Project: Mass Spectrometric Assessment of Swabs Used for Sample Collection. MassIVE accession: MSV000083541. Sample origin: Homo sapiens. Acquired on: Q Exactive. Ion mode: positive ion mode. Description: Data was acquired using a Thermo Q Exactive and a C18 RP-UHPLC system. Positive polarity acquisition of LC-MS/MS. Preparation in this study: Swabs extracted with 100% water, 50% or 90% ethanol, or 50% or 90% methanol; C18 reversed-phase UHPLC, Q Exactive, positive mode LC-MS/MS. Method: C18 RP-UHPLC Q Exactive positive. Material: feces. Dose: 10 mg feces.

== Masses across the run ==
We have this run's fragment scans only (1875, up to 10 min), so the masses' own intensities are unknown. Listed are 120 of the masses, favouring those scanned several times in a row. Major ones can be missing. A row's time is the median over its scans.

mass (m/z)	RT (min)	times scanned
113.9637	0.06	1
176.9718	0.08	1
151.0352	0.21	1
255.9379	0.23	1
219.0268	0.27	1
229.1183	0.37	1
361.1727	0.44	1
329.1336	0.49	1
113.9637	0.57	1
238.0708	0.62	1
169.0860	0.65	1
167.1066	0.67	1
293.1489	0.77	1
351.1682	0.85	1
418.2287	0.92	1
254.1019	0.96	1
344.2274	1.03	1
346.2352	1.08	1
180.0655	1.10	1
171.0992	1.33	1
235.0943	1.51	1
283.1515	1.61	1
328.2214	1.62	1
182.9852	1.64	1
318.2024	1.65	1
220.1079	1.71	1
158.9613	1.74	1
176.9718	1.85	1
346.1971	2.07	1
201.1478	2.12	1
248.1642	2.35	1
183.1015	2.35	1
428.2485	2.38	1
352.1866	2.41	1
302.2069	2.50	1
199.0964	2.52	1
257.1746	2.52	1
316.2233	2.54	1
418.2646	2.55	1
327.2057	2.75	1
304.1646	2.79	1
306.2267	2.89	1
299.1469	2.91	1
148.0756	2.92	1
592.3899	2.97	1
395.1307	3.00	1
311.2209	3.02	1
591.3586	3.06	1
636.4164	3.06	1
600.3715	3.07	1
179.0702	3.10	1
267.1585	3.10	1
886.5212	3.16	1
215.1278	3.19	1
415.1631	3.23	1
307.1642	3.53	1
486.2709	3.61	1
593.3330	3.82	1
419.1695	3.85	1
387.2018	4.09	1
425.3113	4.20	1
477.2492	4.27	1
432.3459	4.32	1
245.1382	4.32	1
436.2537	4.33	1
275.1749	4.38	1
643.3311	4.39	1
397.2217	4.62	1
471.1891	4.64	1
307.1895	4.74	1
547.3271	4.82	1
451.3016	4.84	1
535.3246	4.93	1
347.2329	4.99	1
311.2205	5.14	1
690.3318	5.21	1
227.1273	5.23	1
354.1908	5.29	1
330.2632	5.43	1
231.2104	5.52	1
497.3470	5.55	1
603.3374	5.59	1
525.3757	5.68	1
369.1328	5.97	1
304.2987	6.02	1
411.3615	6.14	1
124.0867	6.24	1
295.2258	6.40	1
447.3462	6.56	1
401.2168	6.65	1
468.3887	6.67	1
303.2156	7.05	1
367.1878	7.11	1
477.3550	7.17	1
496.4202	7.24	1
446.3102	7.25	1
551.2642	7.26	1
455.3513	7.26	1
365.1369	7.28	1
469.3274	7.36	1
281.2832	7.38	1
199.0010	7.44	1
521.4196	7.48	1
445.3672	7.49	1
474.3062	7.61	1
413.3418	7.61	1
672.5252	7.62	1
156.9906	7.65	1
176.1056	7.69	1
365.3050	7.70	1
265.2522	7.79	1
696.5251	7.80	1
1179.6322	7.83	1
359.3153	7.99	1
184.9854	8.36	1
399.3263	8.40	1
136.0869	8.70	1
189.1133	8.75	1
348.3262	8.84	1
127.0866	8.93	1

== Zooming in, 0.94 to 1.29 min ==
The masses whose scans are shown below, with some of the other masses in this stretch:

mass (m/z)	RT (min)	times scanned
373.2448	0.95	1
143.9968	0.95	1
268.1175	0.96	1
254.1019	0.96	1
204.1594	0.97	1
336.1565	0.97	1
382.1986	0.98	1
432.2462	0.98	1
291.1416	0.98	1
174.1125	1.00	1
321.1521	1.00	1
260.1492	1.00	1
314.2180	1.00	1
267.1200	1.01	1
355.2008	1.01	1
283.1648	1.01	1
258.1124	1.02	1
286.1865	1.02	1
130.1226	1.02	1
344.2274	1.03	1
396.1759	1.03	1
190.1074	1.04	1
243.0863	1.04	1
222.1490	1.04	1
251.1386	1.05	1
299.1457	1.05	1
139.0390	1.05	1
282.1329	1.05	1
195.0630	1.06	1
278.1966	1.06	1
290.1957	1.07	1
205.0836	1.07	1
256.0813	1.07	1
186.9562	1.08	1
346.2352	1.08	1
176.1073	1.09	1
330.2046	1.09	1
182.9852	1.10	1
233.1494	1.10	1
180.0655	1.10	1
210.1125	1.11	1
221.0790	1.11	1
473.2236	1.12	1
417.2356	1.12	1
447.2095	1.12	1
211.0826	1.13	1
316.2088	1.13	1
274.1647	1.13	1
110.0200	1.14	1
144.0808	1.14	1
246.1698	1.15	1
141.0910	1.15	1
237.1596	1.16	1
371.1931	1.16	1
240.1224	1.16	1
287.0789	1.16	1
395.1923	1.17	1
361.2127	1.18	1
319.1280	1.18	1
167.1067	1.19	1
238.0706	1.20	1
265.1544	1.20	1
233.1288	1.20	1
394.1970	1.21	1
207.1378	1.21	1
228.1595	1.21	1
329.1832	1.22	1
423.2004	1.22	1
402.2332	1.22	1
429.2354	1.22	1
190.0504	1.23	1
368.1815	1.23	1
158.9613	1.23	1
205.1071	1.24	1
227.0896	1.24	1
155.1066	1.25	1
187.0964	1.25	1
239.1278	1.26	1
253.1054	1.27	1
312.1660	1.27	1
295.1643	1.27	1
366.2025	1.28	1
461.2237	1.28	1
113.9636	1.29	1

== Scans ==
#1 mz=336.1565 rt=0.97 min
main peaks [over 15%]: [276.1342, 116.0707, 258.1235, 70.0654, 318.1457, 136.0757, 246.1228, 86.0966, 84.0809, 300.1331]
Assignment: Losses from the precursor: H2O to 318.1457. Small ions: 116.0707 C5H10NO2+, 86.0966 C5H12N+, 84.0809 C5H10N+, 70.0654 C4H8N+. Possible markers: 86.0966 (leucine or isoleucine immonium), 84.0809 (lysine or pipecolate immonium), 70.0654 (proline immonium). Tentative formulas, best first: C16H22N3O5+, score 0.20.

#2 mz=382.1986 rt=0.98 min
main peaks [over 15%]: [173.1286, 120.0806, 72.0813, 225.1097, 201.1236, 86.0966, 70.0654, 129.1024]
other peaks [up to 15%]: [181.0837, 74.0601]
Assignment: Tentatively Thr-Val-Tyr, CC(C)C(NC(=O)C(N)C(C)O)C(=O)NC(Cc1ccc(O)cc1)C(=O)O or a related isomer (C18H27N3O6, [M+H]+). Estimated probability 0.52.
Possible structures for C18H27N3O6 [M+H]+ (probability): Thr-Val-Tyr, CC(C)C(NC(=O)C(N)C(C)O)C(=O)NC(Cc1ccc(O)cc1)C(=O)O, p=0.19; Val-Thr-Tyr, CC(C)C(N)C(=O)NC(C(=O)NC(Cc1ccc(O)cc1)C(=O)O)C(C)O, p=0.05; Ser-Ile-Tyr, CCC(C)C(NC(=O)C(N)CO)C(=O)NC(Cc1ccc(O)cc1)C(=O)O, p=0.05; something else, p=0.71
Peak assignments: 225.1097 = C10H15N3O3+•; 201.1236 = C9H17N2O3+ loss of C9H11NO3; 173.1286 = C8H17N2O2+; 129.1024 = C6H13N2O+; 120.0806 = C8H10N+; 86.0966 = C5H12N+; 74.0601 = C3H8NO+; 72.0813 = C4H10N+; 70.0654 = C4H8N+

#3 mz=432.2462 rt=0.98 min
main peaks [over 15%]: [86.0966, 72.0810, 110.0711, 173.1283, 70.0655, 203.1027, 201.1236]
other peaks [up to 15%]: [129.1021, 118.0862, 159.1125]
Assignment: Small ions: 118.0862 C5H12NO2+, 110.0711 C5H8N3+, 86.0966 C5H12N+, 72.0810 C4H10N+, 70.0655 C4H8N+. Possible markers: 110.0711 (histidine immonium), 86.0966 (leucine or isoleucine immonium), 70.0655 (proline immonium).

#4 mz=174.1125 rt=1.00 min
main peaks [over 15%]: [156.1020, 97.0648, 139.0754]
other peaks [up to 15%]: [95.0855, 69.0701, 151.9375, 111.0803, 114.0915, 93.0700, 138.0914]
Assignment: Composition C8H16NO3+; not identified further. Estimated probability 0.94.
Peak assignments: 156.1020 = C8H14NO2+ loss of H2O; 139.0754 = C8H11O2+ loss of H2O + NH3; 138.0914 = C8H12NO+ loss of 2 H2O; 114.0915 = C6H12NO+ loss of C2H4O2; 111.0803 = C7H11O+ loss of CH5NO2; 97.0648 = C6H9O+ loss of C2H7NO2; 95.0855 = C7H11+ loss of CH5NO3; 93.0700 = C7H9+; 69.0701 = C5H9+ loss of C3H7NO3

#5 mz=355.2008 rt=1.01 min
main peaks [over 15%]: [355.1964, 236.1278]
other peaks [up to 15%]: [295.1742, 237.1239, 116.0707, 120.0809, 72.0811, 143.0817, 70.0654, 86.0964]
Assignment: Small ions: 120.0809 C8H10N+, 116.0707 C5H10NO2+, 86.0964 C5H12N+, 72.0811 C4H10N+, 70.0654 C4H8N+. Possible markers: 120.0809 (phenylalanine immonium), 86.0964 (leucine or isoleucine immonium), 70.0654 (proline immonium).

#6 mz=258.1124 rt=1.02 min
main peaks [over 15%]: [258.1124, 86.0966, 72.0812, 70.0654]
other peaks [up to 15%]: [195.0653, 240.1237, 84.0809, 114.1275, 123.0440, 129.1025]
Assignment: Ion formula probably C15H16NO3+. Estimated probability 0.57.
Peak assignments: 258.1124 = C15H16NO3+ (precursor); 123.0440 = C7H7O2+ loss of C8H9NO; 84.0809 = C5H10N+ loss of C10H6O3; 72.0812 = C4H10N+ loss of C11H6O3; 70.0654 = C4H8N+ loss of C11H8O3

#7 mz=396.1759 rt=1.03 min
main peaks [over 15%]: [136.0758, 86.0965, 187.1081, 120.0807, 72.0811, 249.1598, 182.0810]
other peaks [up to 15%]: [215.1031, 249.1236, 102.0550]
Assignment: Ion C18H26N3O7+, likely [M+H]+ of C18H25N3O7; structure open. Estimated probability 0.97.
Possible structures for C18H25N3O7 [M+H]+ (probability): Val-Asp-Tyr, CC(C)C(N)C(=O)NC(CC(=O)O)C(=O)NC(Cc1ccc(O)cc1)C(=O)O, p=0.49; something else, p=0.51
Peak assignments: 249.1598 = C14H21N2O2+ loss of C4H5NO5; 249.1236 = C13H17N2O3+ loss of C5H9NO4; 215.1031 = C9H15N2O4+ loss of C9H11NO3; 187.1081 = C8H15N2O3+; 182.0810 = C9H12NO3+; 136.0758 = C8H10NO+; 120.0807 = C8H10N+; 102.0550 = C4H8NO2+; 86.0965 = C5H12N+; 72.0811 = C4H10N+

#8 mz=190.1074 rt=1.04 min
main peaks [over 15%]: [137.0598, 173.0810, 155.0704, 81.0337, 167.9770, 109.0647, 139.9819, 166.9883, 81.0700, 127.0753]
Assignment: Ion C8H16NO4+, likely [M+NH4]+ of C8H12O4; structure open. Estimated probability 0.91.
Peak assignments: 173.0810 = C8H13O4+ loss of NH3; 155.0704 = C8H11O3+ loss of H2O + NH3; 137.0598 = C8H9O2+ loss of 2 H2O + NH3; 127.0753 = C7H11O2+ loss of CH5NO2; 109.0647 = C7H9O+; 81.0700 = C6H9+ loss of C2H7NO4; 81.0337 = C5H5O+

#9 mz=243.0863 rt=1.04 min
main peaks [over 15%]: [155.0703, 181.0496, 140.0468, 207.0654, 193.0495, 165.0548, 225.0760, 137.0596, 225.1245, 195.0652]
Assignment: Best formula C11H14O6 as [M+H]+; not identified further.
Peak assignments: 225.0760 = C11H13O5+ loss of H2O; 207.0654 = C11H11O4+ loss of 2 H2O; 195.0652 = C10H11O4+ loss of CH4O2; 193.0495 = C10H9O4+; 181.0496 = C9H9O4+ loss of C2H6O2; 165.0548 = C9H9O3+ loss of C2H6O3; 155.0703 = C8H11O3+ loss of C3H4O3; 140.0468 = C7H8O3+•; 137.0596 = C8H9O2+ loss of C3H6O4

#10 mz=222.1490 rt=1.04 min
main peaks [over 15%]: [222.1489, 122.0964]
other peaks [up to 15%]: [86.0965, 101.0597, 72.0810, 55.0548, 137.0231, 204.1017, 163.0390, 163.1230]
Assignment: Ion formula probably C13H20NO2+. Estimated probability 0.83.
Peak assignments: 222.1489 = C13H20NO2+ (precursor); 122.0964 = C8H12N+ loss of C5H8O2; 101.0597 = C5H9O2+ loss of C8H11N; 86.0965 = C5H12N+ loss of C8H8O2; 72.0810 = C4H10N+ loss of C9H10O2; 55.0548 = C4H7+ loss of C9H13NO2

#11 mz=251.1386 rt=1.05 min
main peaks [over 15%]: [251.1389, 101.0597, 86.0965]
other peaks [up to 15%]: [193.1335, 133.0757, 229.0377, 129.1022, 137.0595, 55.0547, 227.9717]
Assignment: Ion formula probably C13H19N2O3+. Estimated probability 0.78.
Peak assignments: 251.1389 = C13H19N2O3+ (precursor); 193.1335 = C11H17N2O+ loss of C2H2O2; 137.0595 = C8H9O2+ loss of C5H10N2O; 133.0757 = C8H9N2+ loss of C5H10O3; 129.1022 = C6H13N2O+ loss of C7H6O2; 101.0597 = C5H9O2+ loss of C8H10N2O; 86.0965 = C5H12N+ loss of C8H7NO3; 55.0547 = C4H7+ loss of C9H12N2O3

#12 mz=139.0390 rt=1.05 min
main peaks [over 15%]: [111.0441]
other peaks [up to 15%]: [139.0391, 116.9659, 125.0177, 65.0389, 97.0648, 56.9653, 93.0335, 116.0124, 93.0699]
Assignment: Ion C7H7O3+, likely [M+H]+ of C7H6O3; structure open. Estimated probability 0.94.
Possible structures for C7H6O3 [M+H]+ (probability): 3,4-Dihydroxybenzaldehyde, O=Cc1ccc(O)c(O)c1, p=0.18; 3,5-Dihydroxybenzaldehyde, O=Cc1cc(O)cc(O)c1, p=0.07; 2,3-Dihydroxybenzaldehyde, O=Cc1cccc(O)c1O, p=0.05; 2,5-Dihydroxybenzaldehyde, O=Cc1cc(O)ccc1O, p=0.03; something else, p=0.67
Peak assignments: 139.0391 = C7H7O3+ (precursor); 111.0441 = C6H7O2+ loss of CO; 93.0335 = C6H5O+ loss of CH2O2; 65.0389 = C5H5+ loss of C2H2O3

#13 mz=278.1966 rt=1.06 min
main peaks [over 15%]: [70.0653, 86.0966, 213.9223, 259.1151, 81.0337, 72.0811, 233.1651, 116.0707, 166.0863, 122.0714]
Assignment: Small ions: 116.0707 C5H10NO2+, 86.0966 C5H12N+, 72.0811 C4H10N+, 70.0653 C4H8N+. Possible markers: 86.0966 (leucine or isoleucine immonium), 70.0653 (proline immonium).

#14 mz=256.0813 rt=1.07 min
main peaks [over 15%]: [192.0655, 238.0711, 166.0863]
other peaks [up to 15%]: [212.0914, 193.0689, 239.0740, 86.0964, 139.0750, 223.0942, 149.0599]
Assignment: Ion C11H14NO6+, likely [M+H]+ of C11H13NO6; structure open. Estimated probability 0.93.
Possible structures for C11H13NO6 [M+H]+ (probability): Caramboxin, COc1cc(O)c(C(=O)O)c(CC(N)C(=O)O)c1, p=0.23; something else, p=0.77
Peak assignments: 238.0711 = C11H12NO5+ loss of H2O; 212.0914 = C10H14NO4+ loss of CO2; 192.0655 = C10H10NO3+ loss of CH2O2 + H2O; 166.0863 = C9H12NO2+ loss of C2H2O4; 149.0599 = C9H9O2+ loss of C2H5NO4; 139.0750 = C8H11O2+ loss of C3H3NO4

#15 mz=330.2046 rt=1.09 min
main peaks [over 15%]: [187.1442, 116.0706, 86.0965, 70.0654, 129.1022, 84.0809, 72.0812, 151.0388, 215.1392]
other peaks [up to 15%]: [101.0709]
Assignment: Ion C15H28N3O5+, likely [M+H]+ of C15H27N3O5; structure open. Estimated probability 0.95.
Possible structures for C15H27N3O5 [M+H]+ (probability): Thr-Ile-Pro, CCC(C)C(NC(=O)C(N)C(C)O)C(=O)N1CCCC1C(=O)O, p=0.18; Thr-Pro-Ile, CCC(C)C(NC(=O)C1CCCN1C(=O)C(N)C(C)O)C(=O)O, p=0.04; something else, p=0.78
Peak assignments: 215.1392 = C10H19N2O3+ loss of C5H9NO2; 187.1442 = C9H19N2O2+ loss of C6H9NO3; 151.0388 = C8H7O3+; 129.1022 = C6H13N2O+; 116.0706 = C5H10NO2+; 101.0709 = C4H9N2O+; 86.0965 = C5H12N+; 84.0809 = C5H10N+; 72.0812 = C4H10N+; 70.0654 = C4H8N+

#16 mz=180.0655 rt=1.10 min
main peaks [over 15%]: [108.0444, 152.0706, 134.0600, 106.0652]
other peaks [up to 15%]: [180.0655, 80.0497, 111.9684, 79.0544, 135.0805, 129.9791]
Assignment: Composition C9H10NO3+; not identified further. Estimated probability 1.00.
Possible structures (probability): 2-[2-formyl-5-(hydroxymethyl)pyrrol-1-yl]propanoic acid, CC(C(=O)O)n1c(C=O)ccc1CO as [M+H-H2O]+ (in silico), p=0.17; CC1C(=O)OCc2ccc(C=O)n21 as [M+H]+, p=0.04; something else, p=0.79
Peak assignments: 180.0655 = C9H10NO3+ (precursor); 152.0706 = C8H10NO2+ loss of CO; 134.0600 = C8H8NO+ loss of CH2O2; 108.0444 = C6H6NO+ loss of C3H4O2; 106.0652 = C7H8N+ loss of C2H2O3; 80.0497 = C5H6N+ loss of C4H4O3; 79.0544 = C6H7+ loss of C3H3NO3

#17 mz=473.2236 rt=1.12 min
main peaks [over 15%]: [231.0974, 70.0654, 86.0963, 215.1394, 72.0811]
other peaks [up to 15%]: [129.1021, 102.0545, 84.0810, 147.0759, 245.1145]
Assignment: Composition C20H33N4O9+; not identified further. Estimated probability 1.00.
Peak assignments: 245.1145 = C10H17N2O5+; 231.0974 = C9H15N2O5+; 215.1394 = C10H19N2O3+; 147.0759 = C5H11N2O3+; 129.1021 = C6H13N2O+; 102.0545 = C4H8NO2+; 86.0963 = C5H12N+; 84.0810 = C5H10N+; 72.0811 = C4H10N+; 70.0654 = C4H8N+

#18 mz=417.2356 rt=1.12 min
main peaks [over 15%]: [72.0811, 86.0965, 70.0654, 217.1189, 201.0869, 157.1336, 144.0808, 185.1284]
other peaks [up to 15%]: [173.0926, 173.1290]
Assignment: Ion C18H33N4O7+, likely [M+H]+ of C18H32N4O7; structure open. Estimated probability 0.88.
Peak assignments: 217.1189 = C9H17N2O4+; 201.0869 = C8H13N2O4+; 185.1284 = C9H17N2O2+; 173.1290 = C8H17N2O2+; 173.0926 = C7H13N2O3+; 157.1336 = C8H17N2O+; 144.0808 = C10H10N+; 86.0965 = C5H12N+; 72.0811 = C4H10N+; 70.0654 = C4H8N+

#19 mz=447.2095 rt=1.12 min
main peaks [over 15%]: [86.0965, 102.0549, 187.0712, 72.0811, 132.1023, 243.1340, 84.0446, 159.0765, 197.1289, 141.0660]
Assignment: Ion C18H31N4O9+, likely [M+H]+ of C18H30N4O9; structure open. Estimated probability 0.99.
Peak assignments: 243.1340 = C11H19N2O4+; 197.1289 = C10H17N2O2+; 187.0712 = C7H11N2O4+; 159.0765 = C6H11N2O3+; 141.0660 = C6H9N2O2+; 132.1023 = C6H14NO2+; 102.0549 = C4H8NO2+; 86.0965 = C5H12N+; 84.0446 = C4H6NO+; 72.0811 = C4H10N+

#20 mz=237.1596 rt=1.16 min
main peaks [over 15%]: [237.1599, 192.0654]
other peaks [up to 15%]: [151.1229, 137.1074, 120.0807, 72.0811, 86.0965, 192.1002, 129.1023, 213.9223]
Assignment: Ion formula probably C13H21N2O2+. This spectrum alone may not be enough to confirm it. Estimated probability 0.73.
Peak assignments: 237.1599 = C13H21N2O2+ (precursor); 151.1229 = C9H15N2+ loss of C4H6O2; 137.1074 = C8H13N2+ loss of C5H8O2; 129.1023 = C6H13N2O+ loss of C7H8O; 120.0807 = C8H10N+ loss of C5H11NO2; 86.0965 = C5H12N+ loss of C8H9NO2; 72.0811 = C4H10N+ loss of C9H11NO2

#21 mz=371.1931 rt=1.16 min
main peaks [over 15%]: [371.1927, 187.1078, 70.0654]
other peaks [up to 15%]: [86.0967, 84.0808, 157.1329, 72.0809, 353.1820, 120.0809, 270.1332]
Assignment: Small ions: 120.0809 C8H10N+, 86.0967 C5H12N+, 84.0808 C5H10N+, 72.0809 C4H10N+, 70.0654 C4H8N+. Possible markers: 86.0967 (leucine or isoleucine immonium), 84.0808 (lysine or pipecolate immonium), 70.0654 (proline immonium).

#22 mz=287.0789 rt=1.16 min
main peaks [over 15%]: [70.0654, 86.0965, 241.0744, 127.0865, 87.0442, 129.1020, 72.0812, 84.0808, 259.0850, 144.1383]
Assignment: Ion formula probably C12H16ClN2O4+. Estimated probability 0.83.
Peak assignments: 259.0850 = C11H16ClN2O3+ loss of CO; 241.0744 = C11H14ClN2O2+ loss of CH2O2; 129.1020 = C6H13N2O+ loss of C6H3ClO3; 127.0865 = C6H11N2O+ loss of C6H5ClO3; 87.0442 = C4H7O2+; 86.0965 = C5H12N+; 84.0808 = C5H10N+; 72.0812 = C4H10N+; 70.0654 = C4H8N+

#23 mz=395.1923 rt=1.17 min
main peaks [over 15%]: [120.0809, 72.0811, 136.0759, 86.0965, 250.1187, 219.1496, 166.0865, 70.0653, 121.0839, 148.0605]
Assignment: Ion C18H27N4O6+, likely [M+H]+ of C18H26N4O6; structure open. Estimated probability 0.75.
Peak assignments: 250.1187 = C12H16N3O3+ loss of C6H11NO3; 219.1496 = C13H19N2O+ loss of C5H8N2O5; 166.0865 = C9H12NO2+; 148.0605 = C5H10NO4+; 136.0759 = C8H10NO+; 120.0809 = C8H10N+; 86.0965 = C5H12N+; 72.0811 = C4H10N+; 70.0653 = C4H8N+

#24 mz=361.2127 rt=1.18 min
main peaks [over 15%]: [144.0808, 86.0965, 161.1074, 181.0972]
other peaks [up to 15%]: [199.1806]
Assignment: Ion C20H29N2O4+, likely [M+H]+ of C20H28N2O4; structure open. Estimated probability 0.92.
Possible structures for C20H28N2O4 [M+H]+ (probability): O=C(CCCCCCCC(O)C(=O)O)NCCc1c[nH]c2ccccc12 (in silico), p=0.14; O=C(O)CCCCCCC(O)CC(=O)NCCc1c[nH]c2ccccc12 (in silico), p=0.05; something else, p=0.81
Peak assignments: 199.1806 = C11H23N2O+ loss of C9H6O3; 181.0972 = C9H13N2O2+ loss of C11H16O2; 161.1074 = C10H13N2+; 144.0808 = C10H10N+; 86.0965 = C5H12N+

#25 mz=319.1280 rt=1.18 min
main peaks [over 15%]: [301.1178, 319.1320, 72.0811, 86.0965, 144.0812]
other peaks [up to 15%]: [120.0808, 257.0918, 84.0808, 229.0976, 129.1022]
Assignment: Losses from the precursor: H2O to 301.1178. Tentative formulas, best first: C16H19N2O5+, score 0.90. The first would be C16H18N2O5 as [M+H]+. Assuming C16H19N2O5+: assigned ions: 301.1178 C16H17N2O4+, 257.0918 C14H13N2O3+, 229.0976 C13H13N2O2+, 144.0812 C10H10N+, 129.1022 C6H13N2O+, 120.0808 C8H10N+, 86.0965 C5H12N+, 84.0808 C5H10N+, 72.0811 C4H10N+.

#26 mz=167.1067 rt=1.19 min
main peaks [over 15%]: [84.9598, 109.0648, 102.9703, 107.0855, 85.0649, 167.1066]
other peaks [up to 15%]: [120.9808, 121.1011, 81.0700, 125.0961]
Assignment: Ion C10H15O2+, likely [M+H]+ of C10H14O2; structure open. Estimated probability 0.84.
Peak assignments: 167.1066 = C10H15O2+ (precursor); 125.0961 = C8H13O+ loss of C2H2O; 121.1011 = C9H13+ loss of CH2O2; 109.0648 = C7H9O+ loss of C3H6O; 107.0855 = C8H11+ loss of C2H4O2; 85.0649 = C5H9O+ loss of C5H6O; 81.0700 = C6H9+ loss of C4H6O2

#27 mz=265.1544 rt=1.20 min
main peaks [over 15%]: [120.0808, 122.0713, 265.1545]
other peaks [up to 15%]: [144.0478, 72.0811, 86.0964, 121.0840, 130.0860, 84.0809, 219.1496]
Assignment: Likely Phenylalanylvaline, CC(C)C(NC(=O)C(N)Cc1ccccc1)C(=O)O or a close isomer (C14H20N2O3, [M+H]+). Estimated probability 0.88.
Peak assignments: 265.1545 = C14H21N2O3+ (precursor); 219.1496 = C13H19N2O+ loss of CH2O2; 130.0860 = C6H12NO2+ loss of C8H9NO; 120.0808 = C8H10N+ loss of C6H11NO3; 86.0964 = C5H12N+ loss of C9H9NO3; 84.0809 = C5H10N+ loss of C9H11NO3; 72.0811 = C4H10N+ loss of C10H11NO3

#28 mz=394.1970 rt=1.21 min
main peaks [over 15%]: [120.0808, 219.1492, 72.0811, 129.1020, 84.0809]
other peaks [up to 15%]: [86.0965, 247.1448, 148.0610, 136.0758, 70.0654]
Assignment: Ion C19H28N3O6+, likely [M+H]+ of C19H27N3O6; structure open. This scan alone may not settle the call. Estimated probability 0.85.
Possible structures for C19H27N3O6 [M+H]+ (probability): Phe-Val-Glu, CC(C)C(NC(=O)C(N)Cc1ccccc1)C(=O)NC(CCC(=O)O)C(=O)O, p=0.19; Val-Phe-Glu, CC(C)C(N)C(=O)NC(Cc1ccccc1)C(=O)NC(CCC(=O)O)C(=O)O, p=0.04; something else, p=0.77
Peak assignments: 247.1448 = C14H19N2O2+ loss of C5H9NO4; 219.1492 = C13H19N2O+ loss of C6H9NO5; 148.0610 = C5H10NO4+; 136.0758 = C8H10NO+; 129.1020 = C6H13N2O+; 120.0808 = C8H10N+; 86.0965 = C5H12N+; 84.0809 = C5H10N+; 72.0811 = C4H10N+; 70.0654 = C4H8N+

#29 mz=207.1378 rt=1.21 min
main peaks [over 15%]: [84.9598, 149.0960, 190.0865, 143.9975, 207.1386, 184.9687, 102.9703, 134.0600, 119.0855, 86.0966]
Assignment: Small ions: 119.0855 C9H11+, 86.0966 C5H12N+. Possible markers: 86.0966 (leucine or isoleucine immonium).

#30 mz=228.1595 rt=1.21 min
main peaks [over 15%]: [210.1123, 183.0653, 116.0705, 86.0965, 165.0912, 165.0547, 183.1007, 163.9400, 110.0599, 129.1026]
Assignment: Ion formula probably C12H22NO3+. Some main peaks are unassigned, so the spectrum may be mixed.

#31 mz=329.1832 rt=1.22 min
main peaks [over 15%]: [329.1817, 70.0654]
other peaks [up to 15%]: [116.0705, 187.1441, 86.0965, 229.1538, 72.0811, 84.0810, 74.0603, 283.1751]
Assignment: Small ions: 116.0705 C5H10NO2+, 86.0965 C5H12N+, 84.0810 C5H10N+, 74.0603 C3H8NO+, 72.0811 C4H10N+, 70.0654 C4H8N+. Possible markers: 86.0965 (leucine or isoleucine immonium), 84.0810 (lysine or pipecolate immonium), 70.0654 (proline immonium). Tentative formulas, best first: C14H25N4O5+, score 0.18.

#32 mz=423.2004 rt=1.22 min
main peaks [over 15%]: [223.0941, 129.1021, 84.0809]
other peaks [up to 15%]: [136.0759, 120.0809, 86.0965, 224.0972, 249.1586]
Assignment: Small ions: 136.0759 C8H10NO+, 120.0809 C8H10N+, 86.0965 C5H12N+, 84.0809 C5H10N+. Possible markers: 84.0809 (lysine or pipecolate immonium).

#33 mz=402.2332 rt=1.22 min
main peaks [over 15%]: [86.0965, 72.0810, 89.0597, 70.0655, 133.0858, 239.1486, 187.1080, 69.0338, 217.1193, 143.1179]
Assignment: Small ions: 89.0597 C4H9O2+, 86.0965 C5H12N+, 72.0810 C4H10N+, 70.0655 C4H8N+, 69.0338 C4H5O+. Possible markers: 89.0597 (polyethylene glycol unit), 86.0965 (leucine or isoleucine immonium), 70.0655 (proline immonium).

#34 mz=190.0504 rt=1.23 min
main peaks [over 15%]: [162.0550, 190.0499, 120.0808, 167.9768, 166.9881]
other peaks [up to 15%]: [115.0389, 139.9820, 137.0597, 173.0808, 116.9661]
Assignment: Likely Kynurenic acid, O=C(O)c1cc(=O)c2ccccc2[nH]1 or a close isomer (C10H7NO3, [M+H]+). Estimated probability 0.73. Likely class: Quinolines and derivatives.
Possible structures for C10H7NO3 [M+H]+ (probability): Kynurenic acid, O=C(O)c1cc(=O)c2ccccc2[nH]1, p=0.48; something else, p=0.52
Peak assignments: 190.0499 = C10H8NO3+ (precursor); 162.0550 = C9H8NO2+ loss of CO

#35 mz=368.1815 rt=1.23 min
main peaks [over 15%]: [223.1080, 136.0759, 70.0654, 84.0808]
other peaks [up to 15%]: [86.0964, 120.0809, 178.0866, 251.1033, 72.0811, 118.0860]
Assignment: Tentatively Ser-Tyr-Val, CC(C)C(NC(=O)C(Cc1ccc(O)cc1)NC(=O)C(N)CO)C(=O)O or a related isomer (C17H25N3O6, [M+H]+). Estimated probability 0.66.
Peak assignments: 251.1033 = C12H15N2O4+ loss of C5H11NO2; 223.1080 = C11H15N2O3+ loss of C6H11NO3; 178.0866 = C10H12NO2+ loss of C7H14N2O4; 136.0759 = C8H10NO+; 120.0809 = C8H10N+; 118.0860 = C5H12NO2+; 86.0964 = C5H12N+; 84.0808 = C5H10N+; 72.0811 = C4H10N+; 70.0654 = C4H8N+

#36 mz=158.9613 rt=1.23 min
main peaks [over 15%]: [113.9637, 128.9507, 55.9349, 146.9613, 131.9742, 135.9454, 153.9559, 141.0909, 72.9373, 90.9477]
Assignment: Reads as salt cluster ion. Estimated probability 0.80.

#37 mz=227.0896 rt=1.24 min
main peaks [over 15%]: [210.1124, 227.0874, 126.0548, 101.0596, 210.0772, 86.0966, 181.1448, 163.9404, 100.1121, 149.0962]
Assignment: Small ions: 149.0962 C10H13O+.

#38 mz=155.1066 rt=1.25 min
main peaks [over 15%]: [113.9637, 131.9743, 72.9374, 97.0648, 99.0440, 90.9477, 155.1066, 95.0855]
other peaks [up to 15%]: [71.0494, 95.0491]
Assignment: Ion C9H15O2+, likely [M+H]+ of C9H14O2; structure open. Some main peaks are unassigned, so the spectrum may be mixed.

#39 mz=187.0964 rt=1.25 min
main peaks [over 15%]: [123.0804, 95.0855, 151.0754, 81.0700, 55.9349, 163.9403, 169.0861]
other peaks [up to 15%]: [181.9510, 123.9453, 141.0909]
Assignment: Losses from the precursor: H2O to 169.0861, 2 H2O to 151.0754, CH2O2 to 141.0909, CH2O2 + H2O to 123.0804. Small ions: 95.0855 C7H11+, 81.0700 C6H9+.

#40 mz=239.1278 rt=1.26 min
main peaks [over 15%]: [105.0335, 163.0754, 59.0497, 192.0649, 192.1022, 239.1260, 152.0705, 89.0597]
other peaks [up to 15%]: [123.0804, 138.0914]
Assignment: Ion C13H19O4+, likely [M+H]+ of C13H18O4; structure open. This scan alone may not settle the call. Estimated probability 0.91.
Possible structures for C13H18O4 [M+H]+ (probability): 2-[2-(2-methoxyethoxy)ethoxy]-1-phenylethanone, COCCOCCOCC(=O)c1ccccc1, p=0.12; 1-(2-hydroxypropoxy)propan-2-yl benzoate, CC(O)COCC(C)OC(=O)c1ccccc1, p=0.08; something else, p=0.80
Peak assignments: 239.1260 = C13H19O4+ (precursor); 163.0754 = C10H11O2+ loss of C3H8O2; 123.0804 = C8H11O+ loss of C5H8O3; 105.0335 = C7H5O+ loss of C6H14O3; 89.0597 = C4H9O2+ loss of C9H10O2; 59.0497 = C3H7O+ loss of C10H12O3

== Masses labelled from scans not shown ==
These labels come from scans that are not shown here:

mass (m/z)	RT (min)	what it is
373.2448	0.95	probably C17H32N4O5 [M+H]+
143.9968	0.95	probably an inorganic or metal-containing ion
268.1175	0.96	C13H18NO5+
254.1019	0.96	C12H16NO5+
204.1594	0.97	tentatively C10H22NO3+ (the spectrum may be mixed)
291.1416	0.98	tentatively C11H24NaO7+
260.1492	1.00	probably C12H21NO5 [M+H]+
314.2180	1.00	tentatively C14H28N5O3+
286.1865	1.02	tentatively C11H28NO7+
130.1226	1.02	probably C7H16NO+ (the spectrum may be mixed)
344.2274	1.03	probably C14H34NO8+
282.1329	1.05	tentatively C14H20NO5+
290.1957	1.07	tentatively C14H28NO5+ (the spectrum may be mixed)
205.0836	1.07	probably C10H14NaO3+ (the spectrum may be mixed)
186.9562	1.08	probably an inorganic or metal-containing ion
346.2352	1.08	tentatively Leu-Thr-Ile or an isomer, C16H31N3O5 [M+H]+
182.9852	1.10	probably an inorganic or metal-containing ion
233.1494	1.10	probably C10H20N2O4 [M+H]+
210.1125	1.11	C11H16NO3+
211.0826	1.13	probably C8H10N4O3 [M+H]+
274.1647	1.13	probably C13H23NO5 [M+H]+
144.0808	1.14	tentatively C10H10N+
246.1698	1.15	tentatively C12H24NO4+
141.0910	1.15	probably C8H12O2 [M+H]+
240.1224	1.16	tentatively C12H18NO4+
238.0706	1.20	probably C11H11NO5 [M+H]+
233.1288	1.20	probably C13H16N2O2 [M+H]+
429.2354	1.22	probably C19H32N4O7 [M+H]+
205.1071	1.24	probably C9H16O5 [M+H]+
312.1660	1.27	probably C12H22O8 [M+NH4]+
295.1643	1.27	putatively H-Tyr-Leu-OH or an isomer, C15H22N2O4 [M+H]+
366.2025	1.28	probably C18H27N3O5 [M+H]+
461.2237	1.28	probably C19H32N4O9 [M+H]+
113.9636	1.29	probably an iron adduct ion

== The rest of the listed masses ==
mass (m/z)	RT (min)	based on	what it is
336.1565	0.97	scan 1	unlabelled
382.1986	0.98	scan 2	tentatively Thr-Val-Tyr or an isomer, C18H27N3O6 [M+H]+
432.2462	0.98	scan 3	unlabelled
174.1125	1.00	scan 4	C8H16NO3+
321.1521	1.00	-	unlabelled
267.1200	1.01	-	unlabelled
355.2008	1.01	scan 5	unlabelled
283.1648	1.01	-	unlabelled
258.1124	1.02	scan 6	tentatively C15H16NO3+
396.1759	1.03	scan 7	probably C18H25N3O7 [M+H]+
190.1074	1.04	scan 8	probably C8H12O4 [M+NH4]+
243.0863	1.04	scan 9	probably C11H14O6 [M+H]+
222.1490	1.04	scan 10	tentatively C13H20NO2+
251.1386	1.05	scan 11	tentatively C13H19N2O3+
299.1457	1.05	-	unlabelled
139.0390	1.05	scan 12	probably C7H6O3 [M+H]+
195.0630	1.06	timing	probably [M+Na]+ of the molecule that gives 190.1074 (C8H12O4)
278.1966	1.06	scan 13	unlabelled
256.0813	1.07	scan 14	probably C11H13NO6 [M+H]+
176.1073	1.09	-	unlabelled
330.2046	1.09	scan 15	probably C15H27N3O5 [M+H]+
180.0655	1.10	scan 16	C9H10NO3+
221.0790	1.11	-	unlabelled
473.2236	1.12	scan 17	C20H33N4O9+
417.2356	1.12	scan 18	probably C18H32N4O7 [M+H]+
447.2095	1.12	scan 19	probably C18H30N4O9 [M+H]+
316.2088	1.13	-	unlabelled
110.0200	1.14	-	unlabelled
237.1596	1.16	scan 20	tentatively C13H21N2O2+
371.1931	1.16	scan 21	unlabelled
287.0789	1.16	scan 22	tentatively C12H16ClN2O4+
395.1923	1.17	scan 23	probably C18H26N4O6 [M+H]+
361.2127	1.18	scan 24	probably C20H28N2O4 [M+H]+
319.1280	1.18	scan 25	unlabelled
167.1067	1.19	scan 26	probably C10H14O2 [M+H]+
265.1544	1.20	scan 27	likely Phenylalanylvaline or an isomer, C14H20N2O3 [M+H]+
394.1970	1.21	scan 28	probably C19H27N3O6 [M+H]+
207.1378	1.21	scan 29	unlabelled
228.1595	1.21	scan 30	tentatively C12H22NO3+ (the spectrum may be mixed)
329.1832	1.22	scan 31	unlabelled
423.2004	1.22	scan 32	unlabelled
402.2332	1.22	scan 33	unlabelled
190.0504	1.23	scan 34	likely Kynurenic acid or an isomer, C10H7NO3 [M+H]+
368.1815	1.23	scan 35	tentatively Ser-Tyr-Val or an isomer, C17H25N3O6 [M+H]+
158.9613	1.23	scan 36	probably a salt cluster ion
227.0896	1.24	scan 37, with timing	probably [M+Na]+ of the molecule that gives 205.1071 (C9H16O5)
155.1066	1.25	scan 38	probably C9H14O2 [M+H]+ (the spectrum may be mixed)
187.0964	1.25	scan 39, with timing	probably [M+H-H2O]+ of the molecule that gives 205.1071 (C9H16O5)
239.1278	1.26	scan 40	probably C13H18O4 [M+H]+
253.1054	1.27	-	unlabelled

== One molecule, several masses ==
- At 1.04 min, 2 masses probably come from one molecule, C8H12O4: 190.1074 [M+NH4]+ and 195.0630 [M+Na]+.
- At 1.24 min, 3 masses probably come from one molecule, C9H16O5: 205.1071 [M+H]+, 227.0896 [M+Na]+ and 187.0964 [M+H-H2O]+.